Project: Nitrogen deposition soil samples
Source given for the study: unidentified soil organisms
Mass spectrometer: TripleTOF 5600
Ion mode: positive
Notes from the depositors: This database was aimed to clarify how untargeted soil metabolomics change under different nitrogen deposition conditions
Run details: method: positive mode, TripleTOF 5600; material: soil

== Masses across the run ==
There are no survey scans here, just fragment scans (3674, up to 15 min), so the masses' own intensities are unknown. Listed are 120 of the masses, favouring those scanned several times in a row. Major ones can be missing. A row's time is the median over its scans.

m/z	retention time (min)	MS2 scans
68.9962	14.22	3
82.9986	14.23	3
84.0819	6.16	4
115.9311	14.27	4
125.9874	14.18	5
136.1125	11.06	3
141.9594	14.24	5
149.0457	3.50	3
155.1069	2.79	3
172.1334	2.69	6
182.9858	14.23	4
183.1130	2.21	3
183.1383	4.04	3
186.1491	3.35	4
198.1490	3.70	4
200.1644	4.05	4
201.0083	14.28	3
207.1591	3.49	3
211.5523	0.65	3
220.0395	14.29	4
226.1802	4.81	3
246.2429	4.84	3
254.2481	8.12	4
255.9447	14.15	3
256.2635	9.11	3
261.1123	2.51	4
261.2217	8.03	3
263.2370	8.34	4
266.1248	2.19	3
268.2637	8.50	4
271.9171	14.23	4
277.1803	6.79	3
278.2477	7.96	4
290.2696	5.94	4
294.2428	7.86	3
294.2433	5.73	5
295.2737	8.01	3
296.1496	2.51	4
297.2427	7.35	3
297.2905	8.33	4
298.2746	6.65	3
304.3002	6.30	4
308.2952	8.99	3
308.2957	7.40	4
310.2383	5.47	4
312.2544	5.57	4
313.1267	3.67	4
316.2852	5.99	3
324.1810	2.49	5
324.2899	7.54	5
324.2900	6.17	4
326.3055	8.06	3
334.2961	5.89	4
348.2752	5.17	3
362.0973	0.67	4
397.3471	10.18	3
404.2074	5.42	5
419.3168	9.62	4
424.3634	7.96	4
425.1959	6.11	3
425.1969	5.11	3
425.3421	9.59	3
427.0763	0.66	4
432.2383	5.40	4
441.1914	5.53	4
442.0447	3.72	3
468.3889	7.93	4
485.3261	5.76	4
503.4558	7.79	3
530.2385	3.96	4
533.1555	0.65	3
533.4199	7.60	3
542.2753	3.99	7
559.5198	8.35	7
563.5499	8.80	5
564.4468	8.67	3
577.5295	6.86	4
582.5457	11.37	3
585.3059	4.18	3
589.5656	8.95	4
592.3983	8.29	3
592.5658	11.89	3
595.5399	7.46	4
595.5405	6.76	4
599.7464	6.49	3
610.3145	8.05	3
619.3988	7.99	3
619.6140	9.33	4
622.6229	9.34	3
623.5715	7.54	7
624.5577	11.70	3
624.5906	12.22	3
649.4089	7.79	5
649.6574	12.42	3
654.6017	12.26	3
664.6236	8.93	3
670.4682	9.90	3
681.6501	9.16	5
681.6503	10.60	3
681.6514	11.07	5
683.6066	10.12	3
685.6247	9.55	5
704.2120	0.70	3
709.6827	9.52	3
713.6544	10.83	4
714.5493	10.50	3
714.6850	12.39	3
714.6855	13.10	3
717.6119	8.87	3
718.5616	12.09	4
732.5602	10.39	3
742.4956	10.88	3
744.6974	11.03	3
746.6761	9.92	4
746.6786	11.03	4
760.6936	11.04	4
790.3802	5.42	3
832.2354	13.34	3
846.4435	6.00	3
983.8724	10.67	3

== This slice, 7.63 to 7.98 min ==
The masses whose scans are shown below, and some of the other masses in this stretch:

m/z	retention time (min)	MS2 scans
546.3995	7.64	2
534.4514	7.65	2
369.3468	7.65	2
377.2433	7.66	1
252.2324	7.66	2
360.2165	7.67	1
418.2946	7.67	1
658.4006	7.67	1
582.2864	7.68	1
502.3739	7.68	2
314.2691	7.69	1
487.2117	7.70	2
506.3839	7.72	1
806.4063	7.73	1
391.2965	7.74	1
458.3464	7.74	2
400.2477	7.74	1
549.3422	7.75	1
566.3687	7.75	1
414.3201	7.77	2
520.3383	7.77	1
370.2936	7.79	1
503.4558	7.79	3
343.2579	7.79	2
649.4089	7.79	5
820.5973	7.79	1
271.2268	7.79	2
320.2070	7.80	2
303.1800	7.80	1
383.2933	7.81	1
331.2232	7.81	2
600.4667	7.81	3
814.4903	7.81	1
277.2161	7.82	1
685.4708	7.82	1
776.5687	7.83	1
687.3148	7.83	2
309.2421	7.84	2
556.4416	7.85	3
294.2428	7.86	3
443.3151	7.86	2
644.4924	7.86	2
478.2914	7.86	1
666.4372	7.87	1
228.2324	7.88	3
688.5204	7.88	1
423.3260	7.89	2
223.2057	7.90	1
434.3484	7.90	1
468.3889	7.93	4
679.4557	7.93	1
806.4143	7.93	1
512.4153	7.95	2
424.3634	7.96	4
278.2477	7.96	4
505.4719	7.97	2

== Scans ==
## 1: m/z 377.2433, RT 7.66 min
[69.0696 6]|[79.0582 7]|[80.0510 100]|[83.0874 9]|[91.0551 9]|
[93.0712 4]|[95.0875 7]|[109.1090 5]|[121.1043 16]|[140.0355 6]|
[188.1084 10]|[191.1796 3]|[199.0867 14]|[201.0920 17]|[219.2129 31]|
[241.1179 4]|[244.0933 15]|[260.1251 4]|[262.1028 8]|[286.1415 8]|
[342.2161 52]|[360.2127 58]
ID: By mass alone: 91.0551 C7H7+, 80.0510 C5H6N+, 69.0696 C5H9+.

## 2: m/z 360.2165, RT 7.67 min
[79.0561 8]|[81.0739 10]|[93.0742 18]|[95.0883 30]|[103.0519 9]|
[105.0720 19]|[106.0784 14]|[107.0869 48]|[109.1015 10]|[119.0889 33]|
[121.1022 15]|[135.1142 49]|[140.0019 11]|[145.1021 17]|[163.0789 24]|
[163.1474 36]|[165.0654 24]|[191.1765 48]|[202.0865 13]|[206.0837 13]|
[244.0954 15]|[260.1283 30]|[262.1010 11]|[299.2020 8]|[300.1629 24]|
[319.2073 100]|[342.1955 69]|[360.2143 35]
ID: By mass alone: 145.1021 C11H13+, 121.1022 C9H13+, 109.1015 C8H13+, 107.0869 C8H11+.

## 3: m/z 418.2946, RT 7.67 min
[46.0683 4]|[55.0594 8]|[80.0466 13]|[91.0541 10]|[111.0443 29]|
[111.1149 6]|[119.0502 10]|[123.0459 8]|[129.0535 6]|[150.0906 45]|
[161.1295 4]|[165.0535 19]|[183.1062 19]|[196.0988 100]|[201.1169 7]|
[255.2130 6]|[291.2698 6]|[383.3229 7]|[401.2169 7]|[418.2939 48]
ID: [M+H]+ of C25H39NO4, probably CCCCCC1CCC(C)CCCCC(=O)N(C)C(Cc2ccc(O)cc2)C(=O)O1. Estimated probability 0.73.
Peaks: 418.2939 C25H40NO4+ (precursor); 291.2698 C20H35O+; 255.2130 C19H27+; 196.0988 C10H14NO3+; 165.0535 C9H9O3+; 150.0906 C9H12NO+; 129.0535 C6H9O3+; 123.0459 C7H7O2+; 119.0502 C8H7O+; 111.0443 C6H7O2+; 91.0541 C7H7+ benzyl/tropylium
Ranked candidates for C25H39NO4 [M+H]+: CCCCCC1CCC(C)CCCCC(=O)N(C)C(Cc2ccc(O)cc2)C(=O)O1, p=0.73; something else, p=0.27

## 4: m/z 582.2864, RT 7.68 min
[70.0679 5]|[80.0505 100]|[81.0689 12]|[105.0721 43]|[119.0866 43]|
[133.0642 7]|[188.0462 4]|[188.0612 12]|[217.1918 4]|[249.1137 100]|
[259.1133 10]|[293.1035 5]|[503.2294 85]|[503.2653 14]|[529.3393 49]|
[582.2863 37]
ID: By mass alone: 119.0866 C9H11+, 80.0505 C5H6N+.

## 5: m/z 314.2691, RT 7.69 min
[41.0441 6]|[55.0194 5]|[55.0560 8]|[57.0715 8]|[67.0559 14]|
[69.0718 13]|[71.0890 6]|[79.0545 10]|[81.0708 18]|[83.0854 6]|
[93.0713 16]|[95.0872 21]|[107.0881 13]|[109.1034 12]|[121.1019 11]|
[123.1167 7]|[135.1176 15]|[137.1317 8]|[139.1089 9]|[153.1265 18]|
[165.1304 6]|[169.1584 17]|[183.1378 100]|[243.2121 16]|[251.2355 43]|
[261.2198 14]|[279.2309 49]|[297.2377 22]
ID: Ion formula C18H36NO3+; adduct and structure open. Estimated probability 0.99.
Peaks: 279.2309 C18H31O2+; 261.2198 C18H29O+; 251.2355 C17H31O+; 243.2121 C18H27+; 183.1378 C11H19O2+; 169.1584 C11H21O+; 153.1265 C10H17O+; 137.1317 C10H17+; 135.1176 C10H15+; 123.1167 C9H15+; 121.1019 C9H13+; 95.0872 C7H11+; 93.0713 C7H9+; 83.0854 C6H11+; 81.0708 C6H9+; 79.0545 C6H7+; 67.0559 C5H7+; 57.0715 C4H9+; 55.0194 C3H3O+

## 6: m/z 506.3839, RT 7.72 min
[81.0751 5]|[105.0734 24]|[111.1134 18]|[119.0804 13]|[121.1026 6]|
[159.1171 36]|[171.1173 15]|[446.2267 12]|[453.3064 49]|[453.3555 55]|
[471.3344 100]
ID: By mass alone: 121.1026 C9H13+, 119.0804 C4H11N2O2+.

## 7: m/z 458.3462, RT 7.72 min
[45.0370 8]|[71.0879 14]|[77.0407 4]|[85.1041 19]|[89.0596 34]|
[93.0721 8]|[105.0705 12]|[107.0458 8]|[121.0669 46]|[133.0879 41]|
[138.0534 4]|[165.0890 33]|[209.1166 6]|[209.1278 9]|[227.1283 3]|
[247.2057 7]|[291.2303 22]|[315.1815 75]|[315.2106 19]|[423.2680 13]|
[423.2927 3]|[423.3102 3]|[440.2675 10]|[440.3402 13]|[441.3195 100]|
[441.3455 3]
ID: Ion formula C25H48NO6+; adduct and structure open. Estimated probability 1.00.
Peaks: 441.3195 C25H45O6+; 440.3402 C25H46NO5+; 315.1815 C16H27O6+; 247.2057 C17H27O+; 209.1166 C12H17O3+; 105.0705 C8H9+

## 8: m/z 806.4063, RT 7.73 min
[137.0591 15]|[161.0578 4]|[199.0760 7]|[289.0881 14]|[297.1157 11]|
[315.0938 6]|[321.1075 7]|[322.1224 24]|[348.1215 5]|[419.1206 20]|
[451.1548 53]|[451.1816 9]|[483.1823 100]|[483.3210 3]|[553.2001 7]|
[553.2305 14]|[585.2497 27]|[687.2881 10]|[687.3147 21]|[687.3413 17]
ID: Tentative composition C45H60NO12+. Estimated probability 0.53.
Peaks: 687.3413 C37H51O12+; 687.3147 C40H47O10+; 585.2497 C35H37O8+; 553.2305 C27H37O12+; 483.1823 C30H27O6+; 451.1816 C19H31O12+; 419.1206 C17H23O12+; 322.1224 C23H16NO+; 315.0938 C10H19O11+; 289.0881 C19H13O3+; 199.0760 C13H11O2+; 137.0591 C8H9O2+

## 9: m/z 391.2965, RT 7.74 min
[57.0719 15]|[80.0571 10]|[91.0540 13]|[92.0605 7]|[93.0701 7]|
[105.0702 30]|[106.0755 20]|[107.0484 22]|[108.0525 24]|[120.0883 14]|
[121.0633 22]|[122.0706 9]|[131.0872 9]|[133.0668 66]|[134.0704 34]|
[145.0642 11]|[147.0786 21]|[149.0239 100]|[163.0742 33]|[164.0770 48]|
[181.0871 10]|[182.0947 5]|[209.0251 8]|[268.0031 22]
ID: By mass alone: 105.0702 C8H9+, 93.0701 C7H9+.

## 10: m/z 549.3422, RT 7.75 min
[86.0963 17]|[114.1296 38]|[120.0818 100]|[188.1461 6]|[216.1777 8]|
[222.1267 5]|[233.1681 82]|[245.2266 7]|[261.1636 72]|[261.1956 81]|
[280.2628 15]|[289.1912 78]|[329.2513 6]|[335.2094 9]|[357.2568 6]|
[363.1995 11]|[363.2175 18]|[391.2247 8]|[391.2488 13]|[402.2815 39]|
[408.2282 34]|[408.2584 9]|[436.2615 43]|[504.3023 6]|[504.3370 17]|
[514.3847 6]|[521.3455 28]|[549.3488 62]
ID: Ion C32H45N4O4+, likely [M+H]+ of C32H44N4O4; structure open. Estimated probability 0.92. Class: Carboxylic acids and derivatives.
Peaks: 549.3488 C32H45N4O4+ (precursor); 521.3455 C31H45N4O3+; 408.2282 C24H30N3O3+; 402.2815 C28H36NO+; 391.2488 C24H31N4O+; 391.2247 C26H31O3+; 363.2175 C22H27N4O+; 363.1995 C24H27O3+; 335.2094 C17H27N4O3+; 329.2513 C22H33O2+; 289.1912 C17H25N2O2+; 280.2628 C18H34NO+; 261.1956 C16H25N2O+; 261.1636 C20H21+; 245.2266 C18H29+; 222.1267 C16H16N+; 120.0818 C8H10N+; 114.1296 C7H16N+; 86.0963 C5H12N+

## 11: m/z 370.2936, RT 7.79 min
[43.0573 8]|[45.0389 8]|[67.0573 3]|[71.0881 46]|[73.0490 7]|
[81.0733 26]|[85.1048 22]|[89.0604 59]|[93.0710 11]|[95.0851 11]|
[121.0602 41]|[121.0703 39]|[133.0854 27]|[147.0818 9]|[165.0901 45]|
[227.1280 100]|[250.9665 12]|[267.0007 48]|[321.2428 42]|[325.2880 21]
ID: Ion formula C21H40NO4+; adduct and structure open. Estimated probability 0.92.
Peaks: 321.2428 C20H33O3+; 227.1280 C12H19O4+; 165.0901 C10H13O2+; 147.0818 C10H11O+; 95.0851 C7H11+; 93.0710 C7H9+

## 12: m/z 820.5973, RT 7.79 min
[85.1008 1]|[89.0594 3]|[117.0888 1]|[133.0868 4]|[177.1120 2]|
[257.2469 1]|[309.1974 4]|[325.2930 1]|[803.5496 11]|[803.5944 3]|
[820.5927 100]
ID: By mass alone: 89.0594 C4H9O2+, 85.1008 C6H13+.

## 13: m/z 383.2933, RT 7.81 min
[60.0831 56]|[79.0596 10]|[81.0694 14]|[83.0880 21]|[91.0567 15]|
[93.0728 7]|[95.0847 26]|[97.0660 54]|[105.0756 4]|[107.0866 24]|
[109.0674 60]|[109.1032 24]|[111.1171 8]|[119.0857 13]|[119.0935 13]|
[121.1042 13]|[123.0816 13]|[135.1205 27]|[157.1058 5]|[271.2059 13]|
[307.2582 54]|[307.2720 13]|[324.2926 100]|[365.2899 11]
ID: By mass alone: 111.1171 C8H15+, 107.0866 C8H11+.

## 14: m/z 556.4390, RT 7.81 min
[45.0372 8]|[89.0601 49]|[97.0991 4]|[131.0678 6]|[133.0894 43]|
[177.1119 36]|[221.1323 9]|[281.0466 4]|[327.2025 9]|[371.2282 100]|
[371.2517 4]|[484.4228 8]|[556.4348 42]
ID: Ion formula C28H62NO9+; adduct and structure open. Estimated probability 1.00. Class: Organooxygen compounds.
Peaks: 371.2282 C16H35O9+; 327.2025 C14H31O8+; 221.1323 C17H17+; 177.1119 C8H17O4+; 89.0601 C4H9O2+

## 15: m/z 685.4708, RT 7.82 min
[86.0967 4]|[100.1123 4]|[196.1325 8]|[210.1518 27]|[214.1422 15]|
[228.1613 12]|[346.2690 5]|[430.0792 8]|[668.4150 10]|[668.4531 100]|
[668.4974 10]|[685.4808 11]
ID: Ion C35H65N4O9+, likely [M+NH4]+ of C35H61N3O9; structure open. Estimated probability 0.86. Class: Peptidomimetics.
Peaks: 685.4808 C35H65N4O9+ (precursor); 668.4531 C35H62N3O9+; 346.2690 C17H36N3O4+; 228.1613 C12H22NO3+; 100.1123 C6H14N+
Ranked candidates for C35H61N3O9 [M+NH4]+: CCC(C)C1C(=O)OC(C(C)C)C(=O)N(C)C(CC(C)C)C(=O)OC(C(C)C)C(=O)N(C)C(C(C)C)C(=O)OC(C(C)C)C(=O)N1C, p=0.06; Enniatin A1, CCC(C)C1C(=O)OC(C(C)C)C(=O)N(C)C(C(C)CC)C(=O)OC(C(C)C)C(=O)N(C)C(C(C)C)C(=O)OC(C(C)C)C(=O)N1C, p=0.06; CCC(C)C1OC(=O)C(C(C)C)N(C)C(=O)C(C(C)C)OC(=O)C(C(C)C)N(C)C(=O)C(C(C)C)OC(=O)C(CC(C)C)N(C)C1=O, p=0.04; something else, p=0.84

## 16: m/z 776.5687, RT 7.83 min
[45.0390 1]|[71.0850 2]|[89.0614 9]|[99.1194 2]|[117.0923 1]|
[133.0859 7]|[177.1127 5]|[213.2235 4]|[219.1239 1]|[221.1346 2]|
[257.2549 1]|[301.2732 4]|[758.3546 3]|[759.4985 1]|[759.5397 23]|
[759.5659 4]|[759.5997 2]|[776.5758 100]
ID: Tentative composition C38H82NO14+.

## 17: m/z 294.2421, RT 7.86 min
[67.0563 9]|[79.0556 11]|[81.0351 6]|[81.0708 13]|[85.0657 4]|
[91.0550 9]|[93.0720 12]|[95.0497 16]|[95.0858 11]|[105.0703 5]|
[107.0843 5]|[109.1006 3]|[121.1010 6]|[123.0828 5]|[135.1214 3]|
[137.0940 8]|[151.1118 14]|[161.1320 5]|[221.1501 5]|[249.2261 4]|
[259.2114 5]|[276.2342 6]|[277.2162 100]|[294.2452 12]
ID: Ion formula C18H32NO2+; adduct and structure open. Estimated probability 0.99.
Peaks: 294.2452 C18H32NO2+ (precursor); 277.2162 C18H29O2+; 276.2342 C18H30NO+; 161.1320 C12H17+; 151.1118 C10H15O+; 121.1010 C9H13+; 107.0843 C8H11+; 105.0703 C8H9+; 95.0858 C7H11+; 95.0497 C6H7O+; 91.0550 C7H7+; 81.0708 C6H9+; 81.0351 C5H5O+; 79.0556 C6H7+

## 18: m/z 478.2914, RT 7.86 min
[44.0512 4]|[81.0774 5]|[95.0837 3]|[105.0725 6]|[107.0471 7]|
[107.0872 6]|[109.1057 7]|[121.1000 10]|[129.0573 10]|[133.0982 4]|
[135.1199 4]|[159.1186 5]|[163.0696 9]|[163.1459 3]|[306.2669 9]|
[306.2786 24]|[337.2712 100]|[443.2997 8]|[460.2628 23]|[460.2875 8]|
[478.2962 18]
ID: Fragments are those of a lysophosphatidylethanolamine. Mass fits LPE 18:2, C23H44NO7P, as [M+H]+.
Peaks: 478.2962 C23H45NO7P+ (precursor); 460.2875 C23H43NO6P+; 306.2786 C20H36NO+; 306.2669 C16H36NO4+; 159.1186 C12H15+; 121.1000 C9H13+; 107.0872 C8H11+

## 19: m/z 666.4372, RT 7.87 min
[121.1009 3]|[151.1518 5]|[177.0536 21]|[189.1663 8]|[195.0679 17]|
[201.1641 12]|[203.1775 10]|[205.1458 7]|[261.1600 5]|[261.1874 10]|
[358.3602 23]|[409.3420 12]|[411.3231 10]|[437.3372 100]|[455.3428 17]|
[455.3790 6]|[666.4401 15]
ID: Tentative composition C40H60NO7+. Estimated probability 0.81.
Peaks: 666.4401 C40H60NO7+ (precursor); 411.3231 C28H43O2+; 261.1874 C17H25O2+; 201.1641 C15H21+; 177.0536 C10H9O3+

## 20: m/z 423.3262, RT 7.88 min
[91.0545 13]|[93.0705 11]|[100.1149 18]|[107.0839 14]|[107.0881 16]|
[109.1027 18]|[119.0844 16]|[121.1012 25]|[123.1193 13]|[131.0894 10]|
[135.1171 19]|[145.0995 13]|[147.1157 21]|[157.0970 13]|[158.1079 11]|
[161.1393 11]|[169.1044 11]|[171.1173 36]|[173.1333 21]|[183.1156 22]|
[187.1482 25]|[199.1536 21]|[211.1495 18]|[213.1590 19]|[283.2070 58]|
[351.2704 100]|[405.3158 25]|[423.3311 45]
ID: Tentative composition C29H43O2+. Estimated probability 0.86.
Peaks: 423.3311 C29H43O2+ (precursor); 405.3158 C29H41O+; 351.2704 C25H35O+; 283.2070 C20H27O+; 211.1495 C16H19+; 187.1482 C14H19+; 183.1156 C14H15+; 173.1333 C13H17+; 171.1173 C13H15+; 147.1157 C11H15+; 135.1171 C10H15+; 121.1012 C9H13+; 119.0844 C9H11+; 109.1027 C8H13+; 93.0705 C7H9+; 91.0545 C7H7+

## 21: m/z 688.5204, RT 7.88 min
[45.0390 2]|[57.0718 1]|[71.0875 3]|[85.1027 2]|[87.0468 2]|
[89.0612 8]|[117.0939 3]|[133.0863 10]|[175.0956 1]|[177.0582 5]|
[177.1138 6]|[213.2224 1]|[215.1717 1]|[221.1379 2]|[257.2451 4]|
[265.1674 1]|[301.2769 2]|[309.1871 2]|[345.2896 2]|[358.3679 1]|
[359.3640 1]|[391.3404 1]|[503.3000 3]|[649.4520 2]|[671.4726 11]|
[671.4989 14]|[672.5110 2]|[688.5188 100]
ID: Ion formula C34H74NO12+; adduct and structure open. Estimated probability 0.95. Class: Organooxygen compounds.
Peaks: 688.5188 C34H74NO12+ (precursor); 671.4989 C34H71O12+; 391.3404 C22H47O5+; 358.3679 C22H48NO2+; 309.1871 C21H25O2+; 221.1379 C10H21O5+; 213.2224 C14H29O+; 177.1138 C8H17O4+; 175.0956 C8H15O4+; 133.0863 C6H13O3+; 89.0612 C4H9O2+; 85.1027 C6H13+

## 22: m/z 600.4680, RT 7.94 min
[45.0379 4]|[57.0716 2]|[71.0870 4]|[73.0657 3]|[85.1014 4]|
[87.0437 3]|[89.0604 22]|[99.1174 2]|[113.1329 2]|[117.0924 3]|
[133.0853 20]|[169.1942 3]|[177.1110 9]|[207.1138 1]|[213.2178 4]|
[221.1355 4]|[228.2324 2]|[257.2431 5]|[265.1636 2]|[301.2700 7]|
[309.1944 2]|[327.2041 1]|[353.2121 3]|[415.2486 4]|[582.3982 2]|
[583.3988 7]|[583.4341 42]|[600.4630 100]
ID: Precursor ion composition C30H66NO10+; no structure assigned.
Peaks: 600.4630 C30H66NO10+ (precursor); 265.1636 C12H25O6+; 177.1110 C8H17O4+; 169.1942 C12H25+; 133.0853 C6H13O3+; 117.0924 C6H13O2+; 113.1329 C8H17+; 89.0604 C4H9O2+; 87.0437 C4H7O2+; 85.1014 C6H13+; 73.0657 C4H9O+; 71.0870 C5H11+

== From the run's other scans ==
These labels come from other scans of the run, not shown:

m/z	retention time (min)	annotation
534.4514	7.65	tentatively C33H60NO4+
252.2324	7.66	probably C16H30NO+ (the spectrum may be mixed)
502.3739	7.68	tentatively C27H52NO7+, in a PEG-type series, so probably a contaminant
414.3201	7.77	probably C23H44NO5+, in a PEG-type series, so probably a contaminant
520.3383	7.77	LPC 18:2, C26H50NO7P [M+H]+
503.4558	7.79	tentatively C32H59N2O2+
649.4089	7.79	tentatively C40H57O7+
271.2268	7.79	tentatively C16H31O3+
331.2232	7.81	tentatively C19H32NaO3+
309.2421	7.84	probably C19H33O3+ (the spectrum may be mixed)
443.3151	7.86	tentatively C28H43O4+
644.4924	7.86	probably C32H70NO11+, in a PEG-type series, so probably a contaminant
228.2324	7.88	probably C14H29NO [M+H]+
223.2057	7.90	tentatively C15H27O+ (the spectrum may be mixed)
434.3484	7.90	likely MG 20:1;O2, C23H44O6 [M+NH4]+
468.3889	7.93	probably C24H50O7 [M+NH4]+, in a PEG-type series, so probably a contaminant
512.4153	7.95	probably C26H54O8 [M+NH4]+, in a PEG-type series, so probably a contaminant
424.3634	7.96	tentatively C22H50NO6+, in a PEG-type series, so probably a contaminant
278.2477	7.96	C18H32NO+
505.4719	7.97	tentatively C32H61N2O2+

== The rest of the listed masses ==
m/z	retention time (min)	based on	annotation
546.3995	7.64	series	likely a PEG-type polymer or detergent, one of a series with steps of C2H4O
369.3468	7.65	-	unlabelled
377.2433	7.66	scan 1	unlabelled
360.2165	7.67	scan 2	unlabelled
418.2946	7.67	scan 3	likely CCCCCC1CCC(C)CCCCC(=O)N(C)C(Cc2ccc(O)cc2)C(=O)O1, C25H39NO4 [M+H]+
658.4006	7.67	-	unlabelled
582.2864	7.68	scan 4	unlabelled
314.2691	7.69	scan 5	C18H36NO3+
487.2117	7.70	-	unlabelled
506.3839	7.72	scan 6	unlabelled
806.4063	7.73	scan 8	tentatively C45H60NO12+
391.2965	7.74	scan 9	unlabelled
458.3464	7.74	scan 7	C25H48NO6+, in a PEG-type series, so probably a contaminant
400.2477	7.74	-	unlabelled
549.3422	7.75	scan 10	probably C32H44N4O4 [M+H]+
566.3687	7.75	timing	probably [M+NH4]+ of the molecule that gives 549.3422 (C32H44N4O4)
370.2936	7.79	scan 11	C21H40NO4+, in a PEG-type series, so probably a contaminant
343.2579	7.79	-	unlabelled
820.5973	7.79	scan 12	unlabelled
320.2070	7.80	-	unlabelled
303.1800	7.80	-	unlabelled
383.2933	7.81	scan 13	unlabelled
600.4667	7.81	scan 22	C30H66NO10+, in a PEG-type series, so probably a contaminant
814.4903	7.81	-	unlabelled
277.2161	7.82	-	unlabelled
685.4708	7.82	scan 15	probably C35H61N3O9 [M+NH4]+
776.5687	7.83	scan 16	tentatively C38H82NO14+
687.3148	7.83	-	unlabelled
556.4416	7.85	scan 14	C28H62NO9+, in a PEG-type series, so probably a contaminant
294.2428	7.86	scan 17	C18H32NO2+
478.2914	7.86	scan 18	LPE 18:2, C23H44NO7P [M+H]+
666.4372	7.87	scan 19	tentatively C40H60NO7+
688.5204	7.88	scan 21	C34H74NO12+
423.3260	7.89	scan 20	tentatively C29H43O2+
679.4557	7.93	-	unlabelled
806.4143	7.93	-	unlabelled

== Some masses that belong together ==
- At 7.75 min, 2 masses probably come from one molecule, C32H44N4O4: 549.3422 [M+H]+ and 566.3687 [M+NH4]+.